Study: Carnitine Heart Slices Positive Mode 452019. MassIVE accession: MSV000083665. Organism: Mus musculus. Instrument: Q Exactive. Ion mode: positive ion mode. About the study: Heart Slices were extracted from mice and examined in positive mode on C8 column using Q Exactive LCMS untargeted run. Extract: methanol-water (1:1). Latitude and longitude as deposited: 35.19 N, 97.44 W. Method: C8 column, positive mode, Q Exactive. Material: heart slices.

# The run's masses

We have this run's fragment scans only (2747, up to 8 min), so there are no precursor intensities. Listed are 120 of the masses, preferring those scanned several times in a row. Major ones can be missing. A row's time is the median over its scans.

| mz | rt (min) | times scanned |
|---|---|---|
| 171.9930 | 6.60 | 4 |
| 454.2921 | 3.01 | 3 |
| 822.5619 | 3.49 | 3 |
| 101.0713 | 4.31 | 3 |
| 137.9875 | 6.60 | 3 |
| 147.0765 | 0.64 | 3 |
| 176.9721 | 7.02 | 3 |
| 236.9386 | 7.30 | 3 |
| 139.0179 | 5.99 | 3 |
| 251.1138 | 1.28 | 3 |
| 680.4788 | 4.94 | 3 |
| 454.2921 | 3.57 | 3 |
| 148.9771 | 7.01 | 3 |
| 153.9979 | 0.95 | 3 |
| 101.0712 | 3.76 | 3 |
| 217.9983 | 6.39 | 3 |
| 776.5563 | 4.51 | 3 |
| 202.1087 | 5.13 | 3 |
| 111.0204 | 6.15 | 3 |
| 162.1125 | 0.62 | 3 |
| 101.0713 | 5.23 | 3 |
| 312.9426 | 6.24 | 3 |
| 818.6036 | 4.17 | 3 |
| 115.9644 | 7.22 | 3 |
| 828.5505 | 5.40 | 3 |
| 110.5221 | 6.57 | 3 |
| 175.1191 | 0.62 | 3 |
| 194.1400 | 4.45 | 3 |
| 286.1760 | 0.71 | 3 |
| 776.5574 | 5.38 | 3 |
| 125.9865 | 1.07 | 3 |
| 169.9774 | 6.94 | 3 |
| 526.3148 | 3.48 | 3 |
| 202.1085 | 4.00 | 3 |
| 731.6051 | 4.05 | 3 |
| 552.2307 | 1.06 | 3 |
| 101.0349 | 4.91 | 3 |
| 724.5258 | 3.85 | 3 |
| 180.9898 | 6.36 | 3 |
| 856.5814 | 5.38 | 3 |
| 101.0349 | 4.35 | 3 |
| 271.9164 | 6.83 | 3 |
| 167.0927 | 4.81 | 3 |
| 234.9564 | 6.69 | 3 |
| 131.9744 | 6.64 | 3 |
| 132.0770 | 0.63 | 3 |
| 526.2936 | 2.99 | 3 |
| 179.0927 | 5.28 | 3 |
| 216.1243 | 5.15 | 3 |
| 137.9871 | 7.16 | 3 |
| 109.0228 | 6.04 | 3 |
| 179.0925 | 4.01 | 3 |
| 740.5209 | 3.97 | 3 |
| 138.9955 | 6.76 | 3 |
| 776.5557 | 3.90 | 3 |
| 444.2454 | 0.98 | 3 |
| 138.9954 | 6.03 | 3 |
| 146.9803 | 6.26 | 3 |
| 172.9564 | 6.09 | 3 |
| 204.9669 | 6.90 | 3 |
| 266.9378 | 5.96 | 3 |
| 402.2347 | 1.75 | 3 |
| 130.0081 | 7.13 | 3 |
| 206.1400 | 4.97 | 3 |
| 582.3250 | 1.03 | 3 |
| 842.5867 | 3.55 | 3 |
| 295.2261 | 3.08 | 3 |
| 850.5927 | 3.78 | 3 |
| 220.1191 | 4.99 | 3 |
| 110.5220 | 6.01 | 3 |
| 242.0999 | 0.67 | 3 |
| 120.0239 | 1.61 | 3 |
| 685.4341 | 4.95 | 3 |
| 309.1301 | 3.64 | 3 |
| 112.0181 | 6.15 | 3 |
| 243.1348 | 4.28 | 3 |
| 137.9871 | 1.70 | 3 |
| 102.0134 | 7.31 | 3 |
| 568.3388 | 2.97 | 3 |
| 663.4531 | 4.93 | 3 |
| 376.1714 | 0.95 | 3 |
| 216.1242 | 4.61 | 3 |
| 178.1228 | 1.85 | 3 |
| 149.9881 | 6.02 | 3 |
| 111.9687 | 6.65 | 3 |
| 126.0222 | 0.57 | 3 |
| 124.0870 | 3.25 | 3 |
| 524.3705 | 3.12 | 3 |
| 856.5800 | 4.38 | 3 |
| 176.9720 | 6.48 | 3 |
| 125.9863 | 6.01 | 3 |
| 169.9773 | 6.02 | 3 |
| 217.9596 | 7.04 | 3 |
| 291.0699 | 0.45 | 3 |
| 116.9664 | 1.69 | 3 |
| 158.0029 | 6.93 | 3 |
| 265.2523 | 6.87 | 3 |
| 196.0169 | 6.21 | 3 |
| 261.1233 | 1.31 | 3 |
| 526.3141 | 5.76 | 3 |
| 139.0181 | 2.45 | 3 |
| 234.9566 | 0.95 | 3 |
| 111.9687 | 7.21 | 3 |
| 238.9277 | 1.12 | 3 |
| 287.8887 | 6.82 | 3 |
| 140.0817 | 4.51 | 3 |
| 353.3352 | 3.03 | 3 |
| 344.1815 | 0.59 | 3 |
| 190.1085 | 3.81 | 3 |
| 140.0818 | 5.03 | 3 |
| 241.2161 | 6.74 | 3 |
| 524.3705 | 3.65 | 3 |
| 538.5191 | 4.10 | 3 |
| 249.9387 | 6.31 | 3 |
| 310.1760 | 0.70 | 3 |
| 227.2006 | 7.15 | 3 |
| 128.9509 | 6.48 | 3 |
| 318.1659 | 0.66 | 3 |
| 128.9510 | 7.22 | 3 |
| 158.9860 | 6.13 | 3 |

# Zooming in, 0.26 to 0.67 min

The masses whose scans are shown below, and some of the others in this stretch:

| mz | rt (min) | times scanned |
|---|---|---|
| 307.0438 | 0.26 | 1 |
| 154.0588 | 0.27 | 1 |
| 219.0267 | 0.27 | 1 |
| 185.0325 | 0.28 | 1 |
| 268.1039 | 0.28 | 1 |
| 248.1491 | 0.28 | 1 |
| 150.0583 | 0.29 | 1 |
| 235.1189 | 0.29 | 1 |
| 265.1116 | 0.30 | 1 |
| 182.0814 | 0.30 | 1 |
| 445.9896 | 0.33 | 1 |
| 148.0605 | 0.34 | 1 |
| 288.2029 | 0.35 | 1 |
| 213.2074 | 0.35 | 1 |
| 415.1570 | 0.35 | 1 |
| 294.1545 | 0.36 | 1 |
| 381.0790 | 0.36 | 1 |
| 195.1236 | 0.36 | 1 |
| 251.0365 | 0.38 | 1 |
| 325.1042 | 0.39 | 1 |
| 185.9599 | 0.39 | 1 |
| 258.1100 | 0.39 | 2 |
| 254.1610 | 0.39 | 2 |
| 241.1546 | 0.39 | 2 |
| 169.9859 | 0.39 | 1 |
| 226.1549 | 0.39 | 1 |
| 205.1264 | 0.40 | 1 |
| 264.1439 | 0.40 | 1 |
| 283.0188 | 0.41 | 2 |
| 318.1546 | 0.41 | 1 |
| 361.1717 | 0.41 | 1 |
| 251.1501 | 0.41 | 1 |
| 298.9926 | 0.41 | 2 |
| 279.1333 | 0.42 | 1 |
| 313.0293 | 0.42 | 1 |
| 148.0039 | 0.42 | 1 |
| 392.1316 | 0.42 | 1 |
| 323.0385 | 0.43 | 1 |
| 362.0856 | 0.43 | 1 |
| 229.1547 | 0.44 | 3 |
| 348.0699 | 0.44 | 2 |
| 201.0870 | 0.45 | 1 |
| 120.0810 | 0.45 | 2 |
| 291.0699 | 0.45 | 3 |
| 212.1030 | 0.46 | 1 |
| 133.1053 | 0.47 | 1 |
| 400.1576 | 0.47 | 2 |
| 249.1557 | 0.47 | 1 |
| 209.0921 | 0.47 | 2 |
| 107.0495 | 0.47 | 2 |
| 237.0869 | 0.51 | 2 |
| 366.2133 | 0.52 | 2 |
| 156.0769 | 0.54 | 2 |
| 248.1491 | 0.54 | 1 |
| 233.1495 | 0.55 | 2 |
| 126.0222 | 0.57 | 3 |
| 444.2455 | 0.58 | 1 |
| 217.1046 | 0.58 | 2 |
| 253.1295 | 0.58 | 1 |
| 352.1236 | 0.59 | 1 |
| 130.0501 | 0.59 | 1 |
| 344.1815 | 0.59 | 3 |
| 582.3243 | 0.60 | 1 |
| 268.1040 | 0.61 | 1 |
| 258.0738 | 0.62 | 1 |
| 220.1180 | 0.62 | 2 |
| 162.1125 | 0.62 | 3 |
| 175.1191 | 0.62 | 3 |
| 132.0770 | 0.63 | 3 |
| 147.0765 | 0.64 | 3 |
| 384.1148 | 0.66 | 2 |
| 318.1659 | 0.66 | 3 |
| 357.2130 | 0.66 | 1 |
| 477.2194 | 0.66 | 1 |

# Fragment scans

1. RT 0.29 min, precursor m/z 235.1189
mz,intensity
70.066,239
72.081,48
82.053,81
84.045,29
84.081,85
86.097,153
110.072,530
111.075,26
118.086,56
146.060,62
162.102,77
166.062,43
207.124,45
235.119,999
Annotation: Ion formula C11H15N4O2+; adduct and structure open. Likely class: Carboxylic acids and derivatives.
Peak formulas, by exact mass: 70.066 C4H8N+ | 72.081 C4H10N+ | 84.045 C4H6NO+ | 84.081 C5H10N+ | 86.097 C5H12N+ | 110.072 C5H8N3+ | 118.086 C5H12NO2+ | 146.060 C9H8NO+ | 162.102 C9H12N3+ | 166.062 C7H8N3O2+ | 207.124 C10H15N4O+ | 235.119 C11H15N4O2+ precursor

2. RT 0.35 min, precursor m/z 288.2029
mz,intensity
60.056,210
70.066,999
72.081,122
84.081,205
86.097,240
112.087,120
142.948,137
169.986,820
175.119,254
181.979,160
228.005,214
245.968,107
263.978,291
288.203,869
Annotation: Likely formula C12H25N5O3 ([M+H]+, ion C12H26N5O3+). Likely class: Carboxylic acids and derivatives.
Peak formulas, by exact mass: 70.066 C4H8N+ | 72.081 C4H10N+ | 84.081 C5H10N+ | 86.097 C5H12N+ | 112.087 C5H10N3+ | 175.119 C6H15N4O2+ | 288.203 C12H26N5O3+ precursor

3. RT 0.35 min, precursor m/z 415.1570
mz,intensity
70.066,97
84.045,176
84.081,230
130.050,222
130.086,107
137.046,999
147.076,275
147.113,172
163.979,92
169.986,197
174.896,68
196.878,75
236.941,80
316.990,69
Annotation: Low-mass fragments fit 147.113 C6H15N2O2+, 147.076 C5H11N2O3+, 130.050 C5H8NO3+, 84.081 C5H10N+, 84.045 C4H6NO+, 70.066 C4H8N+. Commonly read as 84.081 (lysine or pipecolate immonium), 84.045 (glutamate or glutamine fragment), though other structures fit. Candidate ion formulas, none certain: C15H23N6O8+, score 0.10.

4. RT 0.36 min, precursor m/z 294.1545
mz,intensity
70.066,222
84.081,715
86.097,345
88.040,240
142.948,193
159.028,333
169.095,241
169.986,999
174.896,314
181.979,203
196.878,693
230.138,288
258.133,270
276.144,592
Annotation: Ion formula probably C12H24NO7+. This scan alone may not settle the call.

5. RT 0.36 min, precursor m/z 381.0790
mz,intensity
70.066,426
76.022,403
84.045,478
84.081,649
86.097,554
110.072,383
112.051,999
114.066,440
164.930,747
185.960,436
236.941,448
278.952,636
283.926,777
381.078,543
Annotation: Reads as inorganic or metal-containing ion. This scan alone may not settle the call.

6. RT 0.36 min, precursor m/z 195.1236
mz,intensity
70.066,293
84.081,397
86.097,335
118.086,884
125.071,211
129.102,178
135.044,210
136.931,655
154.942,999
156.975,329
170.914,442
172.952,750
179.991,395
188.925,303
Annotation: Low-mass fragments fit 118.086 C5H12NO2+, 86.097 C5H12N+, 84.081 C5H10N+, 70.066 C4H8N+. Commonly read as 86.097 (leucine or isoleucine immonium), 84.081 (lysine or pipecolate immonium), 70.066 (proline immonium), though other structures fit.

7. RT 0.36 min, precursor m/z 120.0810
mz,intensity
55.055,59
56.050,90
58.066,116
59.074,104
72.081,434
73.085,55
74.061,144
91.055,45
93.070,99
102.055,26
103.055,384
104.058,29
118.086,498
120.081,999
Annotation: Ion formula C8H10N+; adduct and structure open.

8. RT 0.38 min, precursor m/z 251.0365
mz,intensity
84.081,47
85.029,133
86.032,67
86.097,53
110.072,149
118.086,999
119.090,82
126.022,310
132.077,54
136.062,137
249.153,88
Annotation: Ion formula probably C4H15N2O6S2+. This ion alone may not settle the call. Some main peaks are unassigned, so the spectrum may be mixed.

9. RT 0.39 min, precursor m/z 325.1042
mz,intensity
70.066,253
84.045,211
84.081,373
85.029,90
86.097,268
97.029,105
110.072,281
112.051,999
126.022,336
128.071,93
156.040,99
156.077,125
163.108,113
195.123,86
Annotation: Low-mass fragments fit 156.077 C6H10N3O2+, 112.051 C4H6N3O+, 110.072 C5H8N3+, 97.029 C5H5O2+, 86.097 C5H12N+, 85.029 C4H5O2+, 84.081 C5H10N+, 84.045 C4H6NO+, 70.066 C4H8N+. Commonly read as 110.072 (histidine immonium), 86.097 (leucine or isoleucine immonium), 84.081 (lysine or pipecolate immonium), though other structures fit. Candidate ion formulas, none certain: C15H13N6O3+, score 0.33.

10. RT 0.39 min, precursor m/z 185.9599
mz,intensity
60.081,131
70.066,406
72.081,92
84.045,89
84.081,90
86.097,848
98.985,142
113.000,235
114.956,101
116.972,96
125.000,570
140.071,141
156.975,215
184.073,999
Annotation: Reads as inorganic or metal-containing ion. This scan alone may not settle the call.

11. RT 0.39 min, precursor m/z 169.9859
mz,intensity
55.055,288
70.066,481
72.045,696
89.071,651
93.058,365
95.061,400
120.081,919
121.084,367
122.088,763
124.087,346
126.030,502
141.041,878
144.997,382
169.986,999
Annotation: Unknown.

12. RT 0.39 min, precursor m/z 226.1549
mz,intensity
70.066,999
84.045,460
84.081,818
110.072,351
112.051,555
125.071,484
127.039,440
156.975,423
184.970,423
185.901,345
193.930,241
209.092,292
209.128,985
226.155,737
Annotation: Ion formula probably C11H20N3O2+.
Peak formulas, by exact mass: 70.066 C4H8N+ | 84.045 C4H6NO+ | 84.081 C5H10N+ | 110.072 C5H8N3+ | 112.051 C4H6N3O+ | 125.071 C6H9N2O+ | 209.128 C11H17N2O2+ | 226.155 C11H20N3O2+ precursor

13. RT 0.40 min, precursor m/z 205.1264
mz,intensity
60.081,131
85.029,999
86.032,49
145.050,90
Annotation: [M]+ of C9H18NO4; a weak lead is Acetylcarnitine, CC(=O)OC(CC(=O)O)C[N+](C)(C)C or something close to it. The selected precursor is its M+1 isotope peak.

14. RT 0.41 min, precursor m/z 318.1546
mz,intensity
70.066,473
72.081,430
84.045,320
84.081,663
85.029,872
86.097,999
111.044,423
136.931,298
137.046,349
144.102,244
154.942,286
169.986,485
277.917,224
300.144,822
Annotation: Ion formula probably C14H24NO7+.
Peak formulas, by exact mass: 70.066 C4H8N+ | 72.081 C4H10N+ | 84.045 C4H6NO+ | 84.081 C5H10N+ | 85.029 C4H5O2+ | 86.097 C5H12N+ | 111.044 C6H7O2+ | 137.046 C4H9O5+ | 144.102 C7H14NO2+ | 300.144 C14H22NO6+

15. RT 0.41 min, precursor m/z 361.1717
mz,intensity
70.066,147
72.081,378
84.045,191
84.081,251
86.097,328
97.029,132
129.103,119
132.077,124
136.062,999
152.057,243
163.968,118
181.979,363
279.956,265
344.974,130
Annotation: Likely formula C14H24N4O7 ([M+H]+, ion C14H25N4O7+).
Peak formulas, by exact mass: 70.066 C4H8N+ | 72.081 C4H10N+ | 84.045 C4H6NO+ | 84.081 C5H10N+ | 86.097 C5H12N+ | 97.029 C5H5O2+ | 129.103 C6H13N2O+ | 132.077 C4H10N3O2+ | 136.062 C4H10NO4+ | 152.057 C4H10NO5+

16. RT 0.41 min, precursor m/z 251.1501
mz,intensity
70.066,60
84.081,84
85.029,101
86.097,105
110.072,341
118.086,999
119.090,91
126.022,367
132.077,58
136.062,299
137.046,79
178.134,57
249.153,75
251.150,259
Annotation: Ion formula probably C12H19N4O2+. This spectrum alone may not be enough to confirm it.
Peak formulas, by exact mass: 70.066 C4H8N+ | 84.081 C5H10N+ | 85.029 C4H5O2+ | 86.097 C5H12N+ | 110.072 C5H8N3+ | 118.086 C5H12NO2+ | 132.077 C4H10N3O2+ | 137.046 C5H5N4O+ | 178.134 C10H16N3+ | 251.150 C12H19N4O2+ precursor

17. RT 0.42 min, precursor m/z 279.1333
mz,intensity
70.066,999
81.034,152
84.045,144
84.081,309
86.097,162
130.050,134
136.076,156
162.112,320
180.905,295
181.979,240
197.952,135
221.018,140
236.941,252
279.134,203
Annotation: Low-mass fragments fit 130.050 C5H8NO3+, 86.097 C5H12N+, 84.081 C5H10N+, 84.045 C4H6NO+, 81.034 C5H5O+, 70.066 C4H8N+. Commonly read as 86.097 (leucine or isoleucine immonium), 84.081 (lysine or pipecolate immonium), 70.066 (proline immonium), though other structures fit. Candidate ion formulas, none certain: C14H19N2O4+, score 0.19.

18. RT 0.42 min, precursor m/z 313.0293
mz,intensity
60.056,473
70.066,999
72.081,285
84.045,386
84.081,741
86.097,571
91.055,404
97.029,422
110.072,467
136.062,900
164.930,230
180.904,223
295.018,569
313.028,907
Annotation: Low-mass fragments fit 110.072 C5H8N3+, 97.029 C5H5O2+, 91.055 C7H7+, 86.097 C5H12N+, 84.081 C5H10N+, 84.045 C4H6NO+, 72.081 C4H10N+, 70.066 C4H8N+. Commonly read as 110.072 (histidine immonium), 91.055 (benzyl or tropylium), 86.097 (leucine or isoleucine immonium), though other structures fit.

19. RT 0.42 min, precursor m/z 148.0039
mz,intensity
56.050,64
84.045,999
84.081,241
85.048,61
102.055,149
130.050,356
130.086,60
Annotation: Ion formula C2H7NNaO3S+; adduct and structure open. This ion alone may not settle the call. Some main peaks are unassigned, so the spectrum may be mixed.

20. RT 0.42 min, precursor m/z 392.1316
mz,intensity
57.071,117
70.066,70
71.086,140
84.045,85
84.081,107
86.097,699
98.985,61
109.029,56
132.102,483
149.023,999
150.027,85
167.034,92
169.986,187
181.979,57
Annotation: Low-mass fragments fit 109.029 C6H5O2+, 86.097 C5H12N+, 84.081 C5H10N+, 84.045 C4H6NO+, 71.086 C5H11+, 70.066 C4H8N+, 57.071 C4H9+. Commonly read as 86.097 (leucine or isoleucine immonium), though other structures fit. Candidate ion formulas, none certain: C17H23NNaO8+, score 0.11.

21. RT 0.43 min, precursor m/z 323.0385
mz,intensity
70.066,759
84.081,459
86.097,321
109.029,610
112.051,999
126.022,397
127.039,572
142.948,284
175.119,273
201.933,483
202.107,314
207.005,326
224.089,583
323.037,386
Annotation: Low-mass fragments fit 112.051 C4H6N3O+, 109.029 C6H5O2+, 86.097 C5H12N+, 84.081 C5H10N+, 70.066 C4H8N+. Commonly read as 86.097 (leucine or isoleucine immonium), 84.081 (lysine or pipecolate immonium), 70.066 (proline immonium), though other structures fit. Candidate ion formulas, none certain: C8H12N4O8P+, score 0.16.

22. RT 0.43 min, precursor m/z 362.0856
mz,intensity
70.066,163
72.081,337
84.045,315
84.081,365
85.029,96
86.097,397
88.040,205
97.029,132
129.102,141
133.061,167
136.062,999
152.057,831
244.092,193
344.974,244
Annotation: Likely formula C11H16N5O7P ([M+H]+, ion C11H17N5O7P+). This scan alone may not settle the call.
Peak formulas, by exact mass: 70.066 C4H8N+ | 72.081 C4H10N+ | 84.045 C4H6NO+ | 84.081 C5H10N+ | 85.029 C4H5O2+ | 86.097 C5H12N+ | 88.040 C3H6NO2+ | 97.029 C5H5O2+ | 129.102 C6H13N2O+ | 133.061 C4H9N2O3+
Structure candidates for C11H16N5O7P [M+H]+, most likely first: COP(=O)(O)OCC1OC(n2cnc3c(N)ncnc32)C(O)C1O 0.29 | COP(=O)(O)OC1C(CO)OC(n2cnc3c(N)ncnc32)C1O 0.03 | not listed 0.68

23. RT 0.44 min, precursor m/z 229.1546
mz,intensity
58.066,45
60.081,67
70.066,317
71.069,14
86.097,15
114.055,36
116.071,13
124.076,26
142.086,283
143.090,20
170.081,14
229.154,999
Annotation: [M]+ of C11H21N2O3, probably Tmap, CC(C(=O)N1CCCC1C(=O)[O-])[N+](C)(C)C. Likely class: Carboxylic acids and derivatives.
Peak formulas, by exact mass: 58.066 C3H8N+ | 60.081 C3H10N+ protonated trimethylamine | 70.066 C4H8N+ pyrrolinium (proline/pyrrolidine immonium) | 86.097 C5H12N+ | 114.055 C5H8NO2+ | 116.071 C5H10NO2+ | 124.076 C7H10NO+ | 142.086 C7H12NO2+ | 170.081 C8H12NO3+ | 229.154 C11H21N2O3+ precursor
Structure candidates for C11H20N2O3 [M]+, most likely first: Tmap, CC(C(=O)N1CCCC1C(=O)[O-])[N+](C)(C)C 0.70 | not listed 0.30

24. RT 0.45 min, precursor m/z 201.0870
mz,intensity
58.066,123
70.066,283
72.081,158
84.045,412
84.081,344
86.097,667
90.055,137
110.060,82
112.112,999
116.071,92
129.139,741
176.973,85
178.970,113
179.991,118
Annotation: Ion formula probably C8H13N2O4+. This spectrum alone may not be enough to confirm it.
Peak formulas, by exact mass: 58.066 C3H8N+ | 70.066 C4H8N+ | 72.081 C4H10N+ | 84.045 C4H6NO+ | 84.081 C5H10N+ | 86.097 C5H12N+ | 90.055 C3H8NO2+ | 110.060 C6H8NO+ | 116.071 C5H10NO2+
Structure candidates, most likely first: 2-[[(2S)-5-oxopyrrolidine-2-carbonyl]amino]propanoic acid, CC(NC(=O)C1CCC(=O)N1)C(=O)O as [M+H]+ 0.28 | r-glutamyl alanine, CC(NC(=O)C(N)CCC(=O)O)C(=O)O as [M+H-H2O]+ 0.07 | not listed 0.65

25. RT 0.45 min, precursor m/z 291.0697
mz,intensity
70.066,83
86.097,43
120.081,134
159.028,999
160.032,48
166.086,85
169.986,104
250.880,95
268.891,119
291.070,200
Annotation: [M+Na]+ of C10H12N4O5, probably Inosine, O=c1nc[nH]c2c1ncn2C1OC(CO)C(O)C1O. Likely class: Purine nucleosides.
Peak formulas, by exact mass: 70.066 C4H8N+ | 120.081 C8H10N+ | 159.028 C5H4N4NaO+ | 166.086 C9H12NO2+ | 291.070 C10H12N4NaO5+ precursor
Structure candidates for C10H12N4O5 [M+Na]+, most likely first: Inosine, O=c1nc[nH]c2c1ncn2C1OC(CO)C(O)C1O 0.80 | not listed 0.20

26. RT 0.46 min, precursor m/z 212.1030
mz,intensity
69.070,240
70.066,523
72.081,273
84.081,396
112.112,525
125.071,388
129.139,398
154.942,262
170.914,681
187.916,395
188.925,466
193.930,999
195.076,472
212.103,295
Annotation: Ion formula probably C9H14N3O3+. This spectrum alone may not be enough to confirm it.
Peak formulas, by exact mass: 69.070 C5H9+ | 70.066 C4H8N+ | 72.081 C4H10N+ | 84.081 C5H10N+ | 112.112 C7H14N+ | 125.071 C6H9N2O+ | 195.076 C9H11N2O3+ | 212.103 C9H14N3O3+ precursor

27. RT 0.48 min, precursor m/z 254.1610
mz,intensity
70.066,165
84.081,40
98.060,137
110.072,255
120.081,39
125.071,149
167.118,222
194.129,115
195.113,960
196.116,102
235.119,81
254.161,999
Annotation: [M+H]+ of C11H19N5O2; a weak lead is Verpacamide A, NC(N)=NCCCC1NC(=O)C2CCCN2C1=O or something close to it. Likely class: Carboxylic acids and derivatives.
Peak formulas, by exact mass: 70.066 C4H8N+ | 84.081 C5H10N+ | 98.060 C5H8NO+ | 110.072 C5H8N3+ | 120.081 C8H10N+ | 125.071 C6H9N2O+ | 167.118 C9H15N2O+ | 194.129 C10H16N3O+ | 195.113 C10H15N2O2+ | 254.161 C11H20N5O2+ precursor

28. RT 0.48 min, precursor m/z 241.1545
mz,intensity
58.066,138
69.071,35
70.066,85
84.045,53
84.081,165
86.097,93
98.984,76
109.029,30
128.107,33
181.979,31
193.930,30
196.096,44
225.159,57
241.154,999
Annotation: Ion formula probably C12H21N2O3+.
Peak formulas, by exact mass: 58.066 C3H8N+ | 69.071 C5H9+ | 70.066 C4H8N+ | 84.045 C4H6NO+ | 84.081 C5H10N+ | 86.097 C5H12N+ | 109.029 C6H5O2+ | 128.107 C7H14NO+ | 241.154 C12H21N2O3+ precursor

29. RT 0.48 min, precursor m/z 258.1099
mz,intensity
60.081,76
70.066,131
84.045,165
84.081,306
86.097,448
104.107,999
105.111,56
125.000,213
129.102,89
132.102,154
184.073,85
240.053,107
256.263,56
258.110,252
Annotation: Candidate ion formulas, none certain: C8H21NO6P+, score 0.62. The first would be C8H20NO6P as [M+H]+. Under C8H21NO6P+: peaks explained: 184.073 C5H15NO4P+, 132.102 C6H14NO2+, 125.000 C2H6O4P+, 104.107 C5H14NO+, 86.097 C5H12N+, 84.081 C5H10N+, 84.045 C4H6NO+, 70.066 C4H8N+, 60.081 C3H10N+. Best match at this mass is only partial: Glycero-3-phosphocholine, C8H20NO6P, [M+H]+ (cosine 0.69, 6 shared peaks).

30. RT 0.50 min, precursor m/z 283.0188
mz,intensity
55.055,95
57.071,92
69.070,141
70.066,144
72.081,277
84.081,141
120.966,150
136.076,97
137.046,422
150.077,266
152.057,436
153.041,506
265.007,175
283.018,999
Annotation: Losses from the precursor: C6H10O5 to 120.966. Low-mass fragments fit 72.081 C4H10N+, 70.066 C4H8N+, 69.070 C5H9+, 57.071 C4H9+, 55.055 C4H7+. Commonly read as 70.066 (proline immonium), though other structures fit.

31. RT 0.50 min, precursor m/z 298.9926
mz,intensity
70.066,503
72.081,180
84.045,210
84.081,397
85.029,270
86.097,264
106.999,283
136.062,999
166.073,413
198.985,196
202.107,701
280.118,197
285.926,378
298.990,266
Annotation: Low-mass fragments fit 86.097 C5H12N+, 85.029 C4H5O2+, 84.081 C5H10N+, 84.045 C4H6NO+, 72.081 C4H10N+, 70.066 C4H8N+. Commonly read as 86.097 (leucine or isoleucine immonium), 84.081 (lysine or pipecolate immonium), 84.045 (glutamate or glutamine fragment), though other structures fit.

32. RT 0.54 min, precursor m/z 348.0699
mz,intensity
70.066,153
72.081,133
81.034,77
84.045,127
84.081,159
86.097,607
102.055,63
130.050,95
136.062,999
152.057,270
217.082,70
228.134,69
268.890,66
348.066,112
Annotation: Ion formula probably C10H15N5O7P+.
Peak formulas, by exact mass: 70.066 C4H8N+ | 72.081 C4H10N+ | 81.034 C5H5O+ | 84.045 C4H6NO+ | 84.081 C5H10N+ | 86.097 C5H12N+ | 102.055 C4H8NO2+ | 130.050 C5H8NO3+
Structure candidates for C10H14N5O7P [M+H]+, most likely first: 2'-Adenylic acid, Nc1ncnc2c1ncn2C1OC(CO)C(O)C1OP(=O)(O)O 0.13 | 3'-AMP, Nc1ncnc2c1ncn2C1OC(CO)C(OP(=O)(O)O)C1O 0.10 | Nc1ncnc2c1ncn2C1OC(CO)C2OP(O)(O)(O)OC21 0.03 | adenosine 5'-monophosphate, Nc1ncnc2c1ncn2C1OC(COP(=O)(O)O)C(O)C1O 0.03 | not listed 0.71

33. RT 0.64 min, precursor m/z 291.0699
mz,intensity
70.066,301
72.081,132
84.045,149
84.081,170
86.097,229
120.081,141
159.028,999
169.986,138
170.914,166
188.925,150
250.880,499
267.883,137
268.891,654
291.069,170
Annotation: [M+Na]+ of C10H12N4O5, probably Inosine, O=c1nc[nH]c2c1ncn2C1OC(CO)C(O)C1O.

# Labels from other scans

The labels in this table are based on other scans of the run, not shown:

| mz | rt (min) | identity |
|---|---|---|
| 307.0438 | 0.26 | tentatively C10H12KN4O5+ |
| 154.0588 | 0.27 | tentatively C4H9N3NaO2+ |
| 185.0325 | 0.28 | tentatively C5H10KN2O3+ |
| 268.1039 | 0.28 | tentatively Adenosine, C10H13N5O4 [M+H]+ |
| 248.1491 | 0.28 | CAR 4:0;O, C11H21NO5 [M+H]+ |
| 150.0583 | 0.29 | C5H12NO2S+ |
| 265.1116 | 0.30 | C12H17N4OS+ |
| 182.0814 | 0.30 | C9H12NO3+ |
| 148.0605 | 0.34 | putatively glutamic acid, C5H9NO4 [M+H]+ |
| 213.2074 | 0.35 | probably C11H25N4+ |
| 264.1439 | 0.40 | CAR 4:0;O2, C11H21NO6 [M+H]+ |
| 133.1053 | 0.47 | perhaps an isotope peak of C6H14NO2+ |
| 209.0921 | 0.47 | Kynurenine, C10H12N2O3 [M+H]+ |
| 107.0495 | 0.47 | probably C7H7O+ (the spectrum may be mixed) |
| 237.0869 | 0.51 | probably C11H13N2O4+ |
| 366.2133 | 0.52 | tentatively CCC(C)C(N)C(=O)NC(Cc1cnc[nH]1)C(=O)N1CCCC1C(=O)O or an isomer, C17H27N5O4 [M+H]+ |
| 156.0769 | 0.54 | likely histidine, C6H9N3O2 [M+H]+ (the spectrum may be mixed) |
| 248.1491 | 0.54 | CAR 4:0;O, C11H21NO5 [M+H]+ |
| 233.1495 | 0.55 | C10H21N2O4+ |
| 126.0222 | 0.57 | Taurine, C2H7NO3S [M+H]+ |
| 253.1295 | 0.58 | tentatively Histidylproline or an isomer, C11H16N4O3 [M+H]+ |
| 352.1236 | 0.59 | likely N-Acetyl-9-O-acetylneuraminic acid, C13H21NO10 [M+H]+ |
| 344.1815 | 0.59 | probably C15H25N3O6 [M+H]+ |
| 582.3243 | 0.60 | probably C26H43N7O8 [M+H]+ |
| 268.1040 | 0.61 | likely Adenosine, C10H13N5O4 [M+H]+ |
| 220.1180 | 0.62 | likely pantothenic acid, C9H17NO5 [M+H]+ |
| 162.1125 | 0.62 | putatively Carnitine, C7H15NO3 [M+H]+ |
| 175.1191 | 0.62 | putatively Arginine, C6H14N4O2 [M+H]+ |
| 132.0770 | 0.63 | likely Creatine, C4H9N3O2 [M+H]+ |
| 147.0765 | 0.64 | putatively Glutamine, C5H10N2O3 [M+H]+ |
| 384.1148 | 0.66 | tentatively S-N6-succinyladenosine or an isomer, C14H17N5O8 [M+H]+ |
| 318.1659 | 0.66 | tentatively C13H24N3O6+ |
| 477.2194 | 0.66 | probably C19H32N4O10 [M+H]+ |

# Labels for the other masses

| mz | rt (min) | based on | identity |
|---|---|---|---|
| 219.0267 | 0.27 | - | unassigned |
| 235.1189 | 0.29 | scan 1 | C11H15N4O2+ |
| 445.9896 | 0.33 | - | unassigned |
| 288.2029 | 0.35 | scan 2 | probably C12H25N5O3 [M+H]+ |
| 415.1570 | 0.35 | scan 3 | unassigned |
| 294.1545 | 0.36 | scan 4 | tentatively C12H24NO7+ |
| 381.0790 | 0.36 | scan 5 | probably an inorganic or metal-containing ion |
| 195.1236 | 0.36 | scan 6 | unassigned |
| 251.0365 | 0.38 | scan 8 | tentatively C4H15N2O6S2+ (the spectrum may be mixed) |
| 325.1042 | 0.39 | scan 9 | unassigned |
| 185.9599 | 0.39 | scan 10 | probably an inorganic or metal-containing ion |
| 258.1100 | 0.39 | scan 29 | unassigned |
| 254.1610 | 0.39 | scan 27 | tentatively Verpacamide A or an isomer, C11H19N5O2 [M+H]+ |
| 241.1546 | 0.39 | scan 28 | tentatively C12H21N2O3+ |
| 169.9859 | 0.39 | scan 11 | unassigned |
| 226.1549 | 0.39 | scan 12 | tentatively C11H20N3O2+ |
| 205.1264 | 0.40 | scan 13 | perhaps an isotope peak of C9H18NO4+ |
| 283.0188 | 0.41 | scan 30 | unassigned |
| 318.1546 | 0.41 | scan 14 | tentatively C14H24NO7+ |
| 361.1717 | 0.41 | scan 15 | probably C14H24N4O7 [M+H]+ |
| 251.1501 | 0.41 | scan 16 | tentatively C12H19N4O2+ |
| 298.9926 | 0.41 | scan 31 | unassigned |
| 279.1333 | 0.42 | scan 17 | unassigned |
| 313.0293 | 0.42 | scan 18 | unassigned |
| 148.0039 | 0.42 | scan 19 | probably C2H7NNaO3S+ (the spectrum may be mixed) |
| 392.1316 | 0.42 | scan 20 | unassigned |
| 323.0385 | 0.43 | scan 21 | unassigned |
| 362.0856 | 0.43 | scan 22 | probably C11H16N5O7P [M+H]+ |
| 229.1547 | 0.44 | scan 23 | likely Tmap, C11H21N2O3 [M]+ |
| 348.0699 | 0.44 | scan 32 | tentatively C10H15N5O7P+ |
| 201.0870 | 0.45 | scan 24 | tentatively C8H13N2O4+ |
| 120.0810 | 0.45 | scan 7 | probably C8H10N+ |
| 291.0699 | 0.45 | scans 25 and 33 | likely Inosine, C10H12N4O5 [M+Na]+ |
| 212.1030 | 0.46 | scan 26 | tentatively C9H14N3O3+ |
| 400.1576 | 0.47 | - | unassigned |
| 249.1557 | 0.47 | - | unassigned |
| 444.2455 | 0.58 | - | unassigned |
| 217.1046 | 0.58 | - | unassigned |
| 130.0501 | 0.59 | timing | probably [M+H-NH3]+ of the molecule that gives 147.0765 (putatively Glutamine) |
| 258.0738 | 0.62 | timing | probably [M+K]+ of the molecule that gives 220.1180 (likely pantothenic acid) |
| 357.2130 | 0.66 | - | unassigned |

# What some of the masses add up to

- At 0.62 min, 2 masses probably come from one molecule, likely pantothenic acid (C9H17NO5): 220.1180 [M+H]+ and 258.0738 [M+K]+.
- At 0.64 min, 2 masses probably come from one molecule, putatively Glutamine (C5H10N2O3): 147.0765 [M+H]+ and 130.0501 [M+H-NH3]+.